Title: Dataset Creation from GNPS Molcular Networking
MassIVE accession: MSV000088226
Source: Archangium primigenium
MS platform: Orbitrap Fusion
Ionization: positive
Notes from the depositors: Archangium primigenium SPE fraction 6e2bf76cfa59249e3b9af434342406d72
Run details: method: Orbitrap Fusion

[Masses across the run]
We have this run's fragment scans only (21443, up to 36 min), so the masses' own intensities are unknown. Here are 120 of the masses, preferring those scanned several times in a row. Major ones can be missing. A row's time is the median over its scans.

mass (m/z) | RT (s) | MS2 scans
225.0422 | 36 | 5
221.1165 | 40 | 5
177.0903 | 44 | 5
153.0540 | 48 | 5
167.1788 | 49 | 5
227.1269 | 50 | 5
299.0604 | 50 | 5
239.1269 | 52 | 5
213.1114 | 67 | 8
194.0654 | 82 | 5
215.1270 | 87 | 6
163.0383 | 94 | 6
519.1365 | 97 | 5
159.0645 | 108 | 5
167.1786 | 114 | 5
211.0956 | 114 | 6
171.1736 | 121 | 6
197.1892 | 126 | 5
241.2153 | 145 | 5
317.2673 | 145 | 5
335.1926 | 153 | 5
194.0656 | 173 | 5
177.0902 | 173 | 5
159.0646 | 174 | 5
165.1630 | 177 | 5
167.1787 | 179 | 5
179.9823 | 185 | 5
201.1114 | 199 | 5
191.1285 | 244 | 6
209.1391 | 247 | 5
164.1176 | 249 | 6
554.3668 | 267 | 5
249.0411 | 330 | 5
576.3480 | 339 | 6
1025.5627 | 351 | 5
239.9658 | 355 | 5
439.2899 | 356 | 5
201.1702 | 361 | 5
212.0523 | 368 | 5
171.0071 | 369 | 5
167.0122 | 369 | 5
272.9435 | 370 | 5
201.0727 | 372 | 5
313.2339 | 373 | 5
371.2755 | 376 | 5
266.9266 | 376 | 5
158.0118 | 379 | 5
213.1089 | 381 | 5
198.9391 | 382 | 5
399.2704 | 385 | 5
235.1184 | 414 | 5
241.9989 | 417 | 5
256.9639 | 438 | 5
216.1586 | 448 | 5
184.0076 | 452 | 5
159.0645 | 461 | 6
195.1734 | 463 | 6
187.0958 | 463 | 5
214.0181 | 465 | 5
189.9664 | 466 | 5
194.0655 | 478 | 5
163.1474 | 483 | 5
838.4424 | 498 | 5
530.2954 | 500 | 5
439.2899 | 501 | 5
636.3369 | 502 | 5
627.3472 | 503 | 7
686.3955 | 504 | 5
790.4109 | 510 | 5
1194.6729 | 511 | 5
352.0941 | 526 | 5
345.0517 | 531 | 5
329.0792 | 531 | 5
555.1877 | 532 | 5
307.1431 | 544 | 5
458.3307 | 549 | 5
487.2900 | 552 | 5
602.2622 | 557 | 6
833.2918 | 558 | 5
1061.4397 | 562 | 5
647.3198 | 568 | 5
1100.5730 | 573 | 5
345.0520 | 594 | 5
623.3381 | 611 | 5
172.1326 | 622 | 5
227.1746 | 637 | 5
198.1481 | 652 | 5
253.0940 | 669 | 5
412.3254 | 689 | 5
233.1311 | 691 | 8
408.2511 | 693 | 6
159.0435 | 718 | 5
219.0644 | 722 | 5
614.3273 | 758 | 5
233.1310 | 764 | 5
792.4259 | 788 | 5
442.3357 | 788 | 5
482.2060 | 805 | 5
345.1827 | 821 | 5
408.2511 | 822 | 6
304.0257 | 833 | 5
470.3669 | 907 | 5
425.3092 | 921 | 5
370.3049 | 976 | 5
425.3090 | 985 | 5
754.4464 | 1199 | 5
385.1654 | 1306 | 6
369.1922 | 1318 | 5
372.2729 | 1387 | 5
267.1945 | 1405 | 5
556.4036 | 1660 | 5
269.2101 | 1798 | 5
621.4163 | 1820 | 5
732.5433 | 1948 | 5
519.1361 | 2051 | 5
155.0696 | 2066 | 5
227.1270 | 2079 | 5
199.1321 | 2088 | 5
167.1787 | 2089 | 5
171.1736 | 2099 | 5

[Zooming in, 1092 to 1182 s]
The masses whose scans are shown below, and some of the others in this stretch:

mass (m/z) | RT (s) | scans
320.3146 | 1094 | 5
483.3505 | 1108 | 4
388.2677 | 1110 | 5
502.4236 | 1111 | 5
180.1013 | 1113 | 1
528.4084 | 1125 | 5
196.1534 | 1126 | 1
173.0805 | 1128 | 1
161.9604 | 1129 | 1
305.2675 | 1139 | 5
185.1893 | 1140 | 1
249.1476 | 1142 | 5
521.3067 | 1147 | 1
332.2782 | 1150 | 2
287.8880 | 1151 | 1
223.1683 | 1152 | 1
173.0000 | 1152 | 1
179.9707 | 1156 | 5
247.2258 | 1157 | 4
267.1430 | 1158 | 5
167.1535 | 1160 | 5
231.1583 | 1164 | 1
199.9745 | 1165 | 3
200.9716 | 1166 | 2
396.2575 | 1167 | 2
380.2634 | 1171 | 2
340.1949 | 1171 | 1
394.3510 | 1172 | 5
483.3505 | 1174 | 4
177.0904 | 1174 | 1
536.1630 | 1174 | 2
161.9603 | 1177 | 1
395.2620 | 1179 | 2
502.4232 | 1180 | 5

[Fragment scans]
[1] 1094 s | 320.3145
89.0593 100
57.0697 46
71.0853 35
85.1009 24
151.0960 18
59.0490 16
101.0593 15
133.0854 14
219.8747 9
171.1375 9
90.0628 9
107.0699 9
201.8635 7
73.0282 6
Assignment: Ion formula probably C18H42NO3+. Confidence 0.70.
Structure candidates for C18H38O3 [M+NH4]+, most likely first:
- 2-(2-tetradecoxyethoxy)ethanol, CCCCCCCCCCCCCCOCCOCCO: 23%
- something else: 77%
Peaks:
- 171.1375 = C10H19O2+
- 107.0699 = C4H11O3+
- 101.0593 = C5H9O2+
- 85.1009 = C6H13+
- 73.0282 = C3H5O2+
- 71.0853 = C5H11+
- 59.0490 = C3H7O+
- 57.0697 = C4H9+

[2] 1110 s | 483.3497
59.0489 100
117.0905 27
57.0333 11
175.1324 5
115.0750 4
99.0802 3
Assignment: PPG (8), C24H50O9, [M+H]+, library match (level 2). SMILES CC(O)COC(C)COC(C)COC(C)COC(C)COC(C)COC(C)COC(C)CO.
Peaks:
- 175.1324 = C9H19O3+
- 117.0905 = C6H13O2+
- 115.0750 = C6H11O2+
- 99.0802 = C6H11O+
- 59.0489 = C3H7O+
- 57.0333 = C3H5O+

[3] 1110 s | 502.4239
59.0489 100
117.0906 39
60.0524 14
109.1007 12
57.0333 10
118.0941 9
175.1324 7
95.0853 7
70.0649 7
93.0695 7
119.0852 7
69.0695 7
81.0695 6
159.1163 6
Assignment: C32H56NO3+; most likely C32H52O3 as [M+NH4]+. No structure assigned. Confidence 0.90.
Peaks:
- 175.1324 = C9H19O3+
- 159.1163 = C12H15+
- 119.0852 = C9H11+
- 117.0906 = C6H13O2+
- 109.1007 = C8H13+
- 95.0853 = C7H11+
- 93.0695 = C7H9+
- 81.0695 = C6H9+
- 69.0695 = C5H9+
- 59.0489 = C3H7O+
- 57.0333 = C3H5O+

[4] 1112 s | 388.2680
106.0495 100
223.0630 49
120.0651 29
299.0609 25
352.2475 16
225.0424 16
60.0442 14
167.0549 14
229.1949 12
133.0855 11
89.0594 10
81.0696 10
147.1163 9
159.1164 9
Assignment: C20H38NO6+; most likely C20H37NO6 as [M+H]+. No structure assigned. Confidence 0.82.
Peaks:
- 352.2475 = C20H34NO4+ (loss of 2 H2O)
- 229.1949 = C17H25+
- 167.0549 = C5H11O6+
- 159.1164 = C12H15+
- 147.1163 = C11H15+
- 133.0855 = C6H13O3+
- 120.0651 = C4H10NO3+
- 106.0495 = C3H8NO3+
- 89.0594 = C4H9O2+
- 81.0696 = C6H9+
- 60.0442 = C2H6NO+

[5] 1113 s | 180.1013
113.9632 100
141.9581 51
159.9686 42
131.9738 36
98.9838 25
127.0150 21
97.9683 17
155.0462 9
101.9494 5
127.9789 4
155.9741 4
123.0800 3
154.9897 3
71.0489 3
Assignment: Reads as inorganic or metal-containing ion. Confidence 0.80.

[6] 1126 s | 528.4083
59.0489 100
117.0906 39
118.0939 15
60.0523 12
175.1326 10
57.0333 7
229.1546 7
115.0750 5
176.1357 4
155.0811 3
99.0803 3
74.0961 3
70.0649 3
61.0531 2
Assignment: C26H58NO9+; most likely C26H54O9 as [M+NH4]+. No structure assigned. Confidence 0.92.
Structure candidates for C26H54O9 [M+NH4]+, most likely first:
- CCOC(C)COC(C)COC(C)COC(C)COC(C)COC(C)COC(C)COC(C)CO: 19%
- CCOCC(C)OCC(C)OCC(C)OCC(C)OCC(C)OCC(C)OCC(C)OCC(C)O: 19%
- something else: 62%
Peaks:
- 175.1326 = C9H19O3+
- 117.0906 = C6H13O2+
- 115.0750 = C6H11O2+
- 59.0489 = C3H7O+
- 57.0333 = C3H5O+

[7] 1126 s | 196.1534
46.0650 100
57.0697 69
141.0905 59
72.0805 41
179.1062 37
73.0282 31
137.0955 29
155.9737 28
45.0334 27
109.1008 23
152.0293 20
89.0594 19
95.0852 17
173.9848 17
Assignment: Ion formula probably C8H22NO4+. This spectrum alone may not be enough to confirm it.

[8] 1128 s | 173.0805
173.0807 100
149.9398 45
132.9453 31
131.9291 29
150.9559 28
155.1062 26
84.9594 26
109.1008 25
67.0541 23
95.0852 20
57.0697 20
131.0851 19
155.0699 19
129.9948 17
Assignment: Ion formula probably C8H13O4+. This spectrum alone may not be enough to confirm it.

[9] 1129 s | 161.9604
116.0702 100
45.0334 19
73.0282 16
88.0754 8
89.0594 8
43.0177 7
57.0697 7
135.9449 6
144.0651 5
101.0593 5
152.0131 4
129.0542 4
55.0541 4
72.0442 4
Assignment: Not annotated.

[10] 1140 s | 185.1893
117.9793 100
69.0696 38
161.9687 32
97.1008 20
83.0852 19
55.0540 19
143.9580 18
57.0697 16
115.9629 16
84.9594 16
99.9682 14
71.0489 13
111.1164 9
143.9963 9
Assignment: C12H25O+; most likely C12H24O as [M+H]+. No structure assigned. Much of the strong signal is not assigned to this ion.

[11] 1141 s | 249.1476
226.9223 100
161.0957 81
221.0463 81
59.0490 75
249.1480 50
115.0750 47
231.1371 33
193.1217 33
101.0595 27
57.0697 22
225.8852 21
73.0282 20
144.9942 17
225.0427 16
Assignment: C15H21O3+; most likely C15H20O3 as [M+H]+. No structure assigned. Confidence 0.90.
Peaks:
- 249.1480 = C15H21O3+ precursor
- 231.1371 = C15H19O2+ (loss of H2O)
- 193.1217 = C12H17O2+ (loss of C3H4O)
- 161.0957 = C11H13O+ (loss of C4H8O2)
- 115.0750 = C6H11O2+
- 101.0595 = C5H9O2+
- 73.0282 = C3H5O2+
- 59.0490 = C3H7O+
- 57.0697 = C4H9+

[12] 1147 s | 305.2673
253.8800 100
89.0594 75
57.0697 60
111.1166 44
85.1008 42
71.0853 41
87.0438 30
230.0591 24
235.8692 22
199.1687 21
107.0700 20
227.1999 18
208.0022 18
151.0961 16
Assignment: C17H37O4+; most likely C17H36O4 as [M+H]+. No structure assigned. Confidence 0.98.
Structure candidates for C17H36O4 [M+H]+, most likely first:
- 2-[2-(2-undecoxyethoxy)ethoxy]ethanol, CCCCCCCCCCCOCCOCCOCCO: 16%
- something else: 84%
Peaks:
- 227.1999 = C14H27O2+
- 151.0961 = C6H15O4+
- 111.1166 = C8H15+
- 107.0700 = C4H11O3+
- 87.0438 = C4H7O2+
- 85.1008 = C6H13+
- 71.0853 = C5H11+
- 57.0697 = C4H9+

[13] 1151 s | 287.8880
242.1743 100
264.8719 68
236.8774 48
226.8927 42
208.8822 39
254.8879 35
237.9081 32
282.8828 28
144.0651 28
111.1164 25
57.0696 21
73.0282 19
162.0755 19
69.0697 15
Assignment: Small ions: 73.0282 C3H5O2+, 69.0697 C5H9+, 57.0696 C4H9+.

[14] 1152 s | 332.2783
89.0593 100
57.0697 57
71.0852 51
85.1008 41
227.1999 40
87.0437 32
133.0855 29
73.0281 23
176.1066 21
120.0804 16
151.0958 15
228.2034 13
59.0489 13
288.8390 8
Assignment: Ion formula probably C18H38NO4+. Another ion of the same compound would help confirm this. Confidence 0.88.
Peaks:
- 227.1999 = C14H27O2+
- 151.0958 = C6H15O4+
- 120.0804 = C8H10N+
- 87.0437 = C4H7O2+
- 85.1008 = C6H13+
- 73.0281 = C3H5O2+
- 71.0852 = C5H11+
- 59.0489 = C3H7O+
- 57.0697 = C4H9+

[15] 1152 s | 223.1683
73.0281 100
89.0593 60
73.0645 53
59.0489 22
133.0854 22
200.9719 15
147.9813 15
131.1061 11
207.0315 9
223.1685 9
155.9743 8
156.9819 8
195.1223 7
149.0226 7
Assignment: C14H23O2+; most likely C14H22O2 as [M+H]+. No structure assigned. Confidence 0.97.
Peaks:
- 223.1685 = C14H23O2+ precursor
- 131.1061 = C7H15O2+ (loss of C7H8)
- 73.0645 = C4H9O+
- 73.0281 = C3H5O2+
- 59.0489 = C3H7O+

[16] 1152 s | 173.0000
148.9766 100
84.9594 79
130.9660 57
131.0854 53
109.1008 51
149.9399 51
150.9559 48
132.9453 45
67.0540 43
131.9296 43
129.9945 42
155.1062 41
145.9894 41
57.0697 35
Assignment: Mass differences fit HCN to 145.9894, HNCO to 129.9945.

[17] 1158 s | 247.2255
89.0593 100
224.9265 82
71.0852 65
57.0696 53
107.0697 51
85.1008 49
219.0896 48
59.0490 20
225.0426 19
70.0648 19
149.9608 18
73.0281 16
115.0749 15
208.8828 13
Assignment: Small ions: 107.0697 C4H11O3+, 89.0593 C4H9O2+, 85.1008 C6H13+, 71.0852 C5H11+, 59.0490 C3H7O+, 57.0696 C4H9+.

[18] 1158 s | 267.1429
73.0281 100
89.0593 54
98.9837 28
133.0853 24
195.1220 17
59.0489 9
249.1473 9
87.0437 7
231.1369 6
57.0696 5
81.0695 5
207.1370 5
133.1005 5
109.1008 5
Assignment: C11H23O7+; most likely C11H22O7 as [M+H]+. No structure assigned. Confidence 0.80.
Peaks:
- 195.1220 = C8H19O5+ (loss of C3H4O2)
- 133.1005 = C10H13+
- 133.0853 = C6H13O3+
- 109.1008 = C8H13+
- 89.0593 = C4H9O2+
- 87.0437 = C4H7O2+
- 81.0695 = C6H9+
- 73.0281 = C3H5O2+
- 59.0489 = C3H7O+
- 57.0696 = C4H9+

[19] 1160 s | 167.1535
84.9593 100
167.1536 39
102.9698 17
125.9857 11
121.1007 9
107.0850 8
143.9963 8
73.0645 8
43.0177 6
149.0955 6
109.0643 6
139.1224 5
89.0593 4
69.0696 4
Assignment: Ion formula probably C10H19N2+. This spectrum alone may not be enough to confirm it. Much of the strong signal is not assigned to this ion.

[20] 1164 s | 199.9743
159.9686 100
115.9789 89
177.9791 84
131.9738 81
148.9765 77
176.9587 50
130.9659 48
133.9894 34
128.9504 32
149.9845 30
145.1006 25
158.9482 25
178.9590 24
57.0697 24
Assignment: Reads as inorganic or metal-containing ion. Confidence 0.80.

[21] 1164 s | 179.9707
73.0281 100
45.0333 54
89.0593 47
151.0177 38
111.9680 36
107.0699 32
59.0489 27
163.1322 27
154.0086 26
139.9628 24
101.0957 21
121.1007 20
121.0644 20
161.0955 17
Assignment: Unknown.

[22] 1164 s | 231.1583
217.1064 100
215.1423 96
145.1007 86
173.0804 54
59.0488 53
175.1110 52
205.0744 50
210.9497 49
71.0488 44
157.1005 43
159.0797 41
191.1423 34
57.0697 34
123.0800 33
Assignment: Ion formula probably C12H23O4+. Confidence 0.88.
Peaks:
- 173.0804 = C8H13O4+ (loss of C4H10)
- 145.1007 = C11H13+
- 123.0800 = C8H11O+
- 71.0488 = C4H7O+
- 59.0488 = C3H7O+
- 57.0697 = C4H9+

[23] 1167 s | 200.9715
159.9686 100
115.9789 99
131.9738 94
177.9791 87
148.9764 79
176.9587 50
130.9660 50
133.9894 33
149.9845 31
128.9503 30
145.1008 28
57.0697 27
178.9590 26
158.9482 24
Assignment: Reads as inorganic or metal-containing ion. Confidence 0.80.

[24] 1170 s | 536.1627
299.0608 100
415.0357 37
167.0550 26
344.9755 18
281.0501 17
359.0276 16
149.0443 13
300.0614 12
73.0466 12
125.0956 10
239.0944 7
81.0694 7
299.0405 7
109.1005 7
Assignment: Small ions: 149.0443 C5H9O5+, 125.0956 C8H13O+, 109.1005 C8H13+, 81.0694 C6H9+.

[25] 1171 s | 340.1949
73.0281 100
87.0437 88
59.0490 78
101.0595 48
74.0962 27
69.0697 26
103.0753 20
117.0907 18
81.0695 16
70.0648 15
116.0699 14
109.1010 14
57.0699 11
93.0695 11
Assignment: The ion is C14H30NO8+. Confidence 0.97.
Peaks:
- 117.0907 = C6H13O2+
- 109.1010 = C8H13+
- 103.0753 = C5H11O2+
- 101.0595 = C5H9O2+
- 93.0695 = C7H9+
- 87.0437 = C4H7O2+
- 81.0695 = C6H9+
- 73.0281 = C3H5O2+
- 69.0697 = C5H9+
- 59.0490 = C3H7O+
- 57.0699 = C4H9+

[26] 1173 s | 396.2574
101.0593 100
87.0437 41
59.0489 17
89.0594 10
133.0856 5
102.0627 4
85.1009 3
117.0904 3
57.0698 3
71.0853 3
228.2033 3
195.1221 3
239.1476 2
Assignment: Tentative formulas, best first: C18H38NO8+, score 0.88. The first would be C18H34O8 as [M+NH4]+. If C18H38NO8+: fragment formulas: 133.0856 C6H13O3+, 101.0593 C5H9O2+, 89.0594 C4H9O2+, 87.0437 C4H7O2+, 59.0489 C3H7O+.

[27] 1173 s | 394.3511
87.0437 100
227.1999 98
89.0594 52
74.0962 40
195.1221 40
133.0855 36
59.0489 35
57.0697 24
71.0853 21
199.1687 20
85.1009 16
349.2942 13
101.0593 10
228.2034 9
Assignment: Ion formula probably C21H48NO5+. Confidence 0.84.
Peaks:
- 349.2942 = C19H41O5+ (loss of C2H7N)
- 199.1687 = C12H23O2+
- 195.1221 = C8H19O5+
- 101.0593 = C5H9O2+
- 87.0437 = C4H7O2+
- 85.1009 = C6H13+
- 71.0853 = C5H11+
- 59.0489 = C3H7O+
- 57.0697 = C4H9+

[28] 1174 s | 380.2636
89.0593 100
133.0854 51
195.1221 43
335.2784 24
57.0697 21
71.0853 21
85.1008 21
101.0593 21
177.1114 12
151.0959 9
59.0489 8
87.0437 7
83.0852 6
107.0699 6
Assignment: Tentative formulas, best first: C18H38NO7+, score 0.20. Small ions: 151.0959 C6H15O4+, 133.0854 C6H13O3+, 107.0699 C4H11O3+, 101.0593 C5H9O2+, 89.0593 C4H9O2+, 87.0437 C4H7O2+, 85.1008 C6H13+, 83.0852 C6H11+, 71.0853 C5H11+, 59.0489 C3H7O+, 57.0697 C4H9+.

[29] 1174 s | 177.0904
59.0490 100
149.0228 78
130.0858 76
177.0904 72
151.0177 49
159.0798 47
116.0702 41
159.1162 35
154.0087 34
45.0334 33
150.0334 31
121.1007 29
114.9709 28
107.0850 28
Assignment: C11H13O2+; most likely C11H12O2 as [M+H]+. No structure assigned.

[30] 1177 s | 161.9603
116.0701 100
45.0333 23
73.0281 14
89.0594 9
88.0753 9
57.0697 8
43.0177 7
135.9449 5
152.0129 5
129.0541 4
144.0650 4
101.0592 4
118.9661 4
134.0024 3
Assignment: No confident match or formula.

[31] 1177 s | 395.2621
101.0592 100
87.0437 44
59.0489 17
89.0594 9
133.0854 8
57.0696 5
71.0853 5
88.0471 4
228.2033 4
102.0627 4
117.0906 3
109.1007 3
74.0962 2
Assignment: Tentative formulas, best first: C19H39O8+, score 0.75. The first would be C19H38O8 as [M+H]+. If C19H39O8+: peaks explained: 133.0854 C6H13O3+, 101.0592 C5H9O2+, 89.0594 C4H9O2+, 87.0437 C4H7O2+, 71.0853 C5H11+, 59.0489 C3H7O+, 57.0696 C4H9+.

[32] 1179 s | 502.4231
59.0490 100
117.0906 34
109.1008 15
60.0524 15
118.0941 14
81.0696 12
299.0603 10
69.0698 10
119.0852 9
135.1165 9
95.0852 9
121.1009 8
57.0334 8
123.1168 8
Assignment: C32H56NO3+; most likely C32H52O3 as [M+NH4]+. No structure assigned. Confidence 0.89.
Peaks:
- 135.1165 = C10H15+
- 123.1168 = C9H15+
- 121.1009 = C9H13+
- 119.0852 = C9H11+
- 117.0906 = C6H13O2+
- 109.1008 = C8H13+
- 95.0852 = C7H11+
- 81.0696 = C6H9+
- 69.0698 = C5H9+
- 59.0490 = C3H7O+
- 57.0334 = C3H5O+

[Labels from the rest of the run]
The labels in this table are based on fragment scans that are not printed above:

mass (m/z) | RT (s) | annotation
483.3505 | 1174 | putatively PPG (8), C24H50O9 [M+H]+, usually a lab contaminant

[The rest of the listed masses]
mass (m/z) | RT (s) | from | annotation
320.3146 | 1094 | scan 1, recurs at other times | tentatively C18H42NO3+ (perhaps background, or a peak's tail)
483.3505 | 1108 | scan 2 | putatively PPG (8), C24H50O9 [M+H]+, usually a lab contaminant
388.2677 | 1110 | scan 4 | probably C20H37NO6 [M+H]+
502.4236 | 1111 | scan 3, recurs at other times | probably C32H52O3 [M+NH4]+ (perhaps background, or a peak's tail)
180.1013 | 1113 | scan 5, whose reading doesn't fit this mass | not assigned
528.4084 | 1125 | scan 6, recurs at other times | probably C26H54O9 [M+NH4]+ (perhaps background, or a peak's tail)
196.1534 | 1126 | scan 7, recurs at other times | tentatively C8H22NO4+ (perhaps background, or a peak's tail)
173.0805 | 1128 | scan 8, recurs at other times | tentatively C8H13O4+ (perhaps background, or a peak's tail)
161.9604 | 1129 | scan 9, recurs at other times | not assigned (perhaps background, or a peak's tail)
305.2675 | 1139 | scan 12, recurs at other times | probably C17H36O4 [M+H]+ (perhaps background, or a peak's tail)
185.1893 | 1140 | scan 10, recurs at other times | probably C12H24O [M+H]+ (the spectrum may be mixed) (perhaps background, or a peak's tail)
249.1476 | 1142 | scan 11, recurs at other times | probably C15H20O3 [M+H]+ (perhaps background, or a peak's tail)
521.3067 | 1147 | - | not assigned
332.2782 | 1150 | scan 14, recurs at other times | tentatively C18H38NO4+ (perhaps background, or a peak's tail)
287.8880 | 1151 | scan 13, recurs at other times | not assigned (perhaps background, or a peak's tail)
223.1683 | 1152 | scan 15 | probably C14H22O2 [M+H]+
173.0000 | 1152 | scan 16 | not assigned
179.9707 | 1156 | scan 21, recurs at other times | not assigned (perhaps background, or a peak's tail)
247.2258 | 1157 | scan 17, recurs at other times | not assigned (perhaps background, or a peak's tail)
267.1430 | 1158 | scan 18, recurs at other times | probably C11H22O7 [M+H]+ (perhaps background, or a peak's tail)
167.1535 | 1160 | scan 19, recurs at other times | tentatively C10H19N2+ (the spectrum may be mixed) (perhaps background, or a peak's tail)
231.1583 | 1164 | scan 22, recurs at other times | tentatively C12H23O4+ (perhaps background, or a peak's tail)
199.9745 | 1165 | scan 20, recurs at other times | probably an inorganic or metal-containing ion (perhaps background, or a peak's tail)
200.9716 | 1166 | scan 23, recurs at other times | probably an inorganic or metal-containing ion (perhaps background, or a peak's tail)
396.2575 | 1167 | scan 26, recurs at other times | not assigned (perhaps background, or a peak's tail)
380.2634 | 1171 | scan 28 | not assigned
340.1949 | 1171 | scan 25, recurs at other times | C14H30NO8+ (perhaps background, or a peak's tail)
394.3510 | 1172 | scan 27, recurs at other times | tentatively C21H48NO5+ (perhaps background, or a peak's tail)
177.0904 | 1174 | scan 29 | probably C11H12O2 [M+H]+
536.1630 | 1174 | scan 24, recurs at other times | not assigned (perhaps background, or a peak's tail)
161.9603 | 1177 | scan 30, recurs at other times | not assigned (perhaps background, or a peak's tail)
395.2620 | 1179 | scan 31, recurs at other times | not assigned (perhaps background, or a peak's tail)
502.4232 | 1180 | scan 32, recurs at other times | probably C32H52O3 [M+NH4]+ (perhaps background, or a peak's tail)